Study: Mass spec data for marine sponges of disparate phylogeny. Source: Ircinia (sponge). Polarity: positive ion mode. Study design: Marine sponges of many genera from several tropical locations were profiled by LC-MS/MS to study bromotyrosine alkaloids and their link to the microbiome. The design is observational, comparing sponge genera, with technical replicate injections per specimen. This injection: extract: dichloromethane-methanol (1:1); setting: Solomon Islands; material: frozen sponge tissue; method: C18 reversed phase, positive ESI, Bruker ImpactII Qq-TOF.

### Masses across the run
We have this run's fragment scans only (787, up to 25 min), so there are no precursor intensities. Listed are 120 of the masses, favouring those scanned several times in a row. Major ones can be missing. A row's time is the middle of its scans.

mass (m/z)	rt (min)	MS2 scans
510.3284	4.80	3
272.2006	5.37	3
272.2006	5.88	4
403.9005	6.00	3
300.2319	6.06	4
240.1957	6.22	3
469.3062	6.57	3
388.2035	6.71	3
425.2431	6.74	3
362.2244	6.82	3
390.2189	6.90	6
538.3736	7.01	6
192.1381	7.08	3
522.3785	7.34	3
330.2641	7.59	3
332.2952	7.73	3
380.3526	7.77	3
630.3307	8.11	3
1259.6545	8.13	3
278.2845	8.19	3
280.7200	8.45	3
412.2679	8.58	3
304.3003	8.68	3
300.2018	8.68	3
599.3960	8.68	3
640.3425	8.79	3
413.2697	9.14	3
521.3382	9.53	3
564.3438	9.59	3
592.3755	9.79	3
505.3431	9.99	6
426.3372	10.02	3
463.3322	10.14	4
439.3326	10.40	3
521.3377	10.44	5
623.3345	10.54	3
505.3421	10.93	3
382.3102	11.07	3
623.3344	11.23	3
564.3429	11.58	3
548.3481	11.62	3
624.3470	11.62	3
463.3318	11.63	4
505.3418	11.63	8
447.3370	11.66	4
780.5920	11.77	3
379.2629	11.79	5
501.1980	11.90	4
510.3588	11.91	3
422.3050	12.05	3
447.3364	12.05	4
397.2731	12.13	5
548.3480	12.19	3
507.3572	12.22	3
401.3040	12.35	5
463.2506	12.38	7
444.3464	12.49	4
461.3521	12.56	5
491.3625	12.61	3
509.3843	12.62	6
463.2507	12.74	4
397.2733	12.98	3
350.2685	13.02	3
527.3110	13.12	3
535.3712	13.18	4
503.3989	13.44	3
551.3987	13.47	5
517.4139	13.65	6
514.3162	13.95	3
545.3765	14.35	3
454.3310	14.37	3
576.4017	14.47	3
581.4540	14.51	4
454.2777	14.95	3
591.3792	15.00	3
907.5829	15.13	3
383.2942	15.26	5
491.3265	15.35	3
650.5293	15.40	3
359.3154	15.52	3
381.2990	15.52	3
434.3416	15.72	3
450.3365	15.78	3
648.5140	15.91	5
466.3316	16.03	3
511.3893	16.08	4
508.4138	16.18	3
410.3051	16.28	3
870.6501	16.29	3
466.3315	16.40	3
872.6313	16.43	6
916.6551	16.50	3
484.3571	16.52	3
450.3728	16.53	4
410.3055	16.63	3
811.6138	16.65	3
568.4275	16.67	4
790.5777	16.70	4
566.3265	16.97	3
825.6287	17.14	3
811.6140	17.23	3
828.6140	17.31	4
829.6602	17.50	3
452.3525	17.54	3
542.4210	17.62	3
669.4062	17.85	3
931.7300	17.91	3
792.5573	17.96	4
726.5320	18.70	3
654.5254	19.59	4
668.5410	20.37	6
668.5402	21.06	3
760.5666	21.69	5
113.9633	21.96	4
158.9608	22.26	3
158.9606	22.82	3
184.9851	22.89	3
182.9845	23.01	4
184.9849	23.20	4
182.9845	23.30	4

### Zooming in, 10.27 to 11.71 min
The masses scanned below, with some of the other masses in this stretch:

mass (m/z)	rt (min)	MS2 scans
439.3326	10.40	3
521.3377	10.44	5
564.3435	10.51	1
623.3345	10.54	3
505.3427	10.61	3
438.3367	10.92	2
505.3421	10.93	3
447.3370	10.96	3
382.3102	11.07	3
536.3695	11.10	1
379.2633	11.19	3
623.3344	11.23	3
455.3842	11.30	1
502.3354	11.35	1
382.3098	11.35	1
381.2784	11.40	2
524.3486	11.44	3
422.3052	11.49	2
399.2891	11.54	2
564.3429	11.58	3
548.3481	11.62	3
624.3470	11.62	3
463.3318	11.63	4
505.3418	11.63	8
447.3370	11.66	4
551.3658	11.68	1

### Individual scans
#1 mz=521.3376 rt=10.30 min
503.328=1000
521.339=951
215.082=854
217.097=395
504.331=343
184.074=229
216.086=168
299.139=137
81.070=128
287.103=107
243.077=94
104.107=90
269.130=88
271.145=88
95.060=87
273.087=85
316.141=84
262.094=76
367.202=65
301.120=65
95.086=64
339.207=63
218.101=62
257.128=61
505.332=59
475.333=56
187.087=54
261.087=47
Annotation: Ion formula probably C32H45N2O4+. Confidence 0.57.
Peak formulas, by exact mass: 521.339: C32H45N2O4+ (precursor) | 503.328: C32H43N2O3+ (H2O lost) | 475.333: C31H43N2O2+ (CH2O2 lost) | 367.202: C22H27N2O3+ | 339.207: C21H27N2O2+ | 301.120: C16H17N2O4+ | 299.139: C17H19N2O3+ | 287.103: C15H15N2O4+ | 273.087: C14H13N2O4+ | 271.145: C16H19N2O2+ | 269.130: C16H17N2O2+ | 261.087: C13H13N2O4+ | 257.128: C15H17N2O2+ | 243.077: C13H11N2O3+ | 217.097: C12H13N2O2+ | 215.082: C12H11N2O2+ | 187.087: C11H11N2O+ | 104.107: C5H14NO+ | 95.086: C7H11+ | 95.060: C5H7N2+ | 81.070: C6H9+

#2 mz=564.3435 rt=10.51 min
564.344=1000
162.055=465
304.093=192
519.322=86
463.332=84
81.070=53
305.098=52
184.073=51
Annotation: Tentative formulas, best first: C31H51NO6P+, score 0.47. Precursor loses CH3NO to 519.322. Small ions: 81.070 C6H9+.

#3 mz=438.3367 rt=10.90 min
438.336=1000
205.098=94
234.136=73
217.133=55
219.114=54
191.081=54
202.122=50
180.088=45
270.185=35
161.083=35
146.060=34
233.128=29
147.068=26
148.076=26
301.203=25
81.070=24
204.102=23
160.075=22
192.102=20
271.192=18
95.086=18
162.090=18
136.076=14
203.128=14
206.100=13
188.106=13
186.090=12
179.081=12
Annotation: Small ions: 95.086 C7H11+, 81.070 C6H9+.

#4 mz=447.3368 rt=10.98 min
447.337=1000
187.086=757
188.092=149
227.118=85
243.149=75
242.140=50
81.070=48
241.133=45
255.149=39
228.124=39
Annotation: Likely formula C30H42N2O ([M+H]+, ion C30H43N2O+). Confidence 0.75. Class: Prenol lipids.
Peak formulas, by exact mass: 447.337: C30H43N2O+ (precursor) | 255.149: C16H19N2O+ | 243.149: C15H19N2O+ | 241.133: C15H17N2O+ | 227.118: C14H15N2O+ | 187.086: C11H11N2O+ | 81.070: C6H9+

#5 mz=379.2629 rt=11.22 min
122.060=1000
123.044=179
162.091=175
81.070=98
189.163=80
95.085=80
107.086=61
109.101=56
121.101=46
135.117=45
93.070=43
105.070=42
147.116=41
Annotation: Small ions: 109.101 C8H13+, 107.086 C8H11+, 95.085 C7H11+, 81.070 C6H9+.

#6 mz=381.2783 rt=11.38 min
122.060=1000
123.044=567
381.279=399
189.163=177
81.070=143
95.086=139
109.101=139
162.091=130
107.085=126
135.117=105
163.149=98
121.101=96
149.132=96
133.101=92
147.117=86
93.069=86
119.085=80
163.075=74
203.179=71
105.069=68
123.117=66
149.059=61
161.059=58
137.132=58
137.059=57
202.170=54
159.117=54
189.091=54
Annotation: Composition C26H37O2+; not identified further. Confidence 0.92. Class: Prenol lipids.
Peak formulas, by exact mass: 381.279: C26H37O2+ (precursor) | 203.179: C15H23+ | 189.163: C14H21+ | 189.091: C12H13O2+ | 163.149: C12H19+ | 163.075: C10H11O2+ | 161.059: C10H9O2+ | 159.117: C12H15+ | 149.132: C11H17+ | 149.059: C9H9O2+ | 147.117: C11H15+ | 137.132: C10H17+ | 137.059: C8H9O2+ | 135.117: C10H15+ | 133.101: C10H13+ | 123.117: C9H15+ | 123.044: C7H7O2+ | 121.101: C9H13+ | 119.085: C9H11+ | 109.101: C8H13+ | 107.085: C8H11+ | 105.069: C8H9+ | 95.086: C7H11+ | 93.069: C7H9+ | 81.070: C6H9+

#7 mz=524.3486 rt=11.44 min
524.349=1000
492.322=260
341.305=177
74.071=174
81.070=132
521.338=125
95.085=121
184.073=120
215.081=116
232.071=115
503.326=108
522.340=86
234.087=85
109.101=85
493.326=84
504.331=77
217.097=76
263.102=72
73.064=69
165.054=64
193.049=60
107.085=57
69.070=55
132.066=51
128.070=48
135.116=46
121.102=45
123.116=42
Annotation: Precursor loses CH4O to 492.322. Small ions: 135.116 C10H15+, 132.066 C5H10NO3+, 121.102 C9H13+, 109.101 C8H13+, 107.085 C8H11+, 95.085 C7H11+, 81.070 C6H9+, 74.071 C2H8N3+, 69.070 C5H9+.

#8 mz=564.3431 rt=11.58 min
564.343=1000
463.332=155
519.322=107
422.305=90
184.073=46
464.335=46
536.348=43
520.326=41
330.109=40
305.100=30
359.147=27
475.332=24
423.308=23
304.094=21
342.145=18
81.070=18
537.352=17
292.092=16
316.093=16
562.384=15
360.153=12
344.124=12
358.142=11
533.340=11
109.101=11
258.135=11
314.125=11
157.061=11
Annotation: Precursor loses CO to 536.348, CH3NO to 519.322. Small ions: 109.101 C8H13+, 81.070 C6H9+.

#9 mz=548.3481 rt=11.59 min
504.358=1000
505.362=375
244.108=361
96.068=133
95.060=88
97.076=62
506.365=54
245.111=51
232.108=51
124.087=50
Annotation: Precursor loses CO2 to 504.358. Small ions: 97.076 C5H9N2+, 95.060 C5H7N2+.

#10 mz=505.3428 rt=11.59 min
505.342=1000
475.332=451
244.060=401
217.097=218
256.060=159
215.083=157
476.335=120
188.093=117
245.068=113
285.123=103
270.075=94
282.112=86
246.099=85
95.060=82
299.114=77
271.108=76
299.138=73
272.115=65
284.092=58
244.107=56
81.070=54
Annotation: Precursor loses CH2O to 475.332. Small ions: 95.060 C5H7N2+, 81.070 C6H9+.

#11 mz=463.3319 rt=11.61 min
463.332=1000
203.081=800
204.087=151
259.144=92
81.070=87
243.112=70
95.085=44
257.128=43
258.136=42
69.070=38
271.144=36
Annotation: Likely formula C30H42N2O2 ([M+H]+, ion C30H43N2O2+). Confidence 0.84.
Peak formulas, by exact mass: 463.332: C30H43N2O2+ (precursor) | 271.144: C16H19N2O2+ | 259.144: C15H19N2O2+ | 257.128: C15H17N2O2+ | 243.112: C14H15N2O2+ | 203.081: C11H11N2O2+ | 95.085: C7H11+ | 81.070: C6H9+ | 69.070: C5H9+

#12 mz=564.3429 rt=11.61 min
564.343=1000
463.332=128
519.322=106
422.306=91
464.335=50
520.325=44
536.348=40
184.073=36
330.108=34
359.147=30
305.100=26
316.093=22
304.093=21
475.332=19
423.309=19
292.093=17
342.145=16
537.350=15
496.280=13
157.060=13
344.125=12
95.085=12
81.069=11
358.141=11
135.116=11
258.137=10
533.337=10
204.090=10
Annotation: Precursor loses CO to 536.348, CH3NO to 519.322, C5H8 to 496.280. Small ions: 95.085 C7H11+, 81.069 C6H9+.

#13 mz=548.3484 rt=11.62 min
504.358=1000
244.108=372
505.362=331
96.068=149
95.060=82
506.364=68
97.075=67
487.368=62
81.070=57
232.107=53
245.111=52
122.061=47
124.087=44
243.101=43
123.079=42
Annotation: Precursor loses CO2 to 504.358. Small ions: 95.060 C5H7N2+, 81.070 C6H9+.

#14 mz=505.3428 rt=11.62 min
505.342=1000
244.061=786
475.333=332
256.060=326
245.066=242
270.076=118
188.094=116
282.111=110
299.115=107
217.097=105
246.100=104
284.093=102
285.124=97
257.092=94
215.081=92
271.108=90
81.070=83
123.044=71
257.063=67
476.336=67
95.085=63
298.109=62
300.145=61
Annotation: Precursor loses CH2O to 475.333. Small ions: 95.085 C7H11+, 81.070 C6H9+.

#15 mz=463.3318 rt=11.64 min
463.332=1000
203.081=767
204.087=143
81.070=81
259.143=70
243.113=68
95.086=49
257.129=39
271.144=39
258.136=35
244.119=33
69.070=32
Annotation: Likely formula C30H42N2O2 ([M+H]+, ion C30H43N2O2+). Confidence 0.83.
Peak formulas, by exact mass: 463.332: C30H43N2O2+ (precursor) | 271.144: C16H19N2O2+ | 259.143: C15H19N2O2+ | 257.129: C15H17N2O2+ | 243.113: C14H15N2O2+ | 203.081: C11H11N2O2+ | 95.086: C7H11+ | 81.070: C6H9+ | 69.070: C5H9+

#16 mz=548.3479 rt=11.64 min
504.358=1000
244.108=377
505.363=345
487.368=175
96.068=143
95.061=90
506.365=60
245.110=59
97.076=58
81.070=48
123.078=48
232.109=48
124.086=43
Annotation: Precursor loses CO2 to 504.358. Small ions: 97.076 C5H9N2+, 95.061 C5H7N2+.

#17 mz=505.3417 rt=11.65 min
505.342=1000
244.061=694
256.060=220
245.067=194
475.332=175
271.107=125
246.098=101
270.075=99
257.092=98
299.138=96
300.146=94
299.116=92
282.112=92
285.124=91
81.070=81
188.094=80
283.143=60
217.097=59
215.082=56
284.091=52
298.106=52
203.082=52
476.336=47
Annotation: Precursor loses CH2O to 475.332. Small ions: 81.070 C6H9+.

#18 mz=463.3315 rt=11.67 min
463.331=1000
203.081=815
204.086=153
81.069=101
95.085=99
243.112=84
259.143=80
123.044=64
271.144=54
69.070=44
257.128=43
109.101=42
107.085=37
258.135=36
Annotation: Likely formula C30H42N2O2 ([M+H]+, ion C30H43N2O2+). Confidence 0.82.
Peak formulas, by exact mass: 463.331: C30H43N2O2+ (precursor) | 271.144: C16H19N2O2+ | 259.143: C15H19N2O2+ | 257.128: C15H17N2O2+ | 243.112: C14H15N2O2+ | 203.081: C11H11N2O2+ | 123.044: C7H7O2+ | 109.101: C8H13+ | 107.085: C8H11+ | 95.085: C7H11+ | 81.069: C6H9+ | 69.070: C5H9+

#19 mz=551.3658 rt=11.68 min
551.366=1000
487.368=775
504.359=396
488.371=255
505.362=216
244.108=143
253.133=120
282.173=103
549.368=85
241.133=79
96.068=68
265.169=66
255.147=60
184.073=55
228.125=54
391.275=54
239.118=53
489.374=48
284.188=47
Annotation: Tentative formulas, best first: C30H51N2O7+, score 0.15. Precursor loses CH2O2 to 505.362.

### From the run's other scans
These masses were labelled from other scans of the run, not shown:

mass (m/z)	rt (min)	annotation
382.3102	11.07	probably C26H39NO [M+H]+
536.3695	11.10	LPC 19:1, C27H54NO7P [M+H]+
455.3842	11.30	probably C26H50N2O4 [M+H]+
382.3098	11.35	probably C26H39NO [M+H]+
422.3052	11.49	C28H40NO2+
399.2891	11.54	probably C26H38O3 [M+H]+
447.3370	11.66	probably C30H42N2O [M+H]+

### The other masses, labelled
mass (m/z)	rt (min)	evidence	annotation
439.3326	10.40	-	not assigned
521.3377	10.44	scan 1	tentatively C32H45N2O4+
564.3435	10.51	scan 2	not assigned
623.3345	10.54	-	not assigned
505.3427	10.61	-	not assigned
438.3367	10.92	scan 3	not assigned
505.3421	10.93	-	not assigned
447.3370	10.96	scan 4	probably C30H42N2O [M+H]+
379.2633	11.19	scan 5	not assigned
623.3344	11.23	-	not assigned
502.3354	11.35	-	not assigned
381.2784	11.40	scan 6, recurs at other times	C26H37O2+ (perhaps background, or a peak's tail)
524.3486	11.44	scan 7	not assigned
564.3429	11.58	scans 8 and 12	not assigned
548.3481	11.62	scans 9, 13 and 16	not assigned
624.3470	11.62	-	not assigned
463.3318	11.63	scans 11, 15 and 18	probably C30H42N2O2 [M+H]+
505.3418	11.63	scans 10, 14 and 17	not assigned
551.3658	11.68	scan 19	not assigned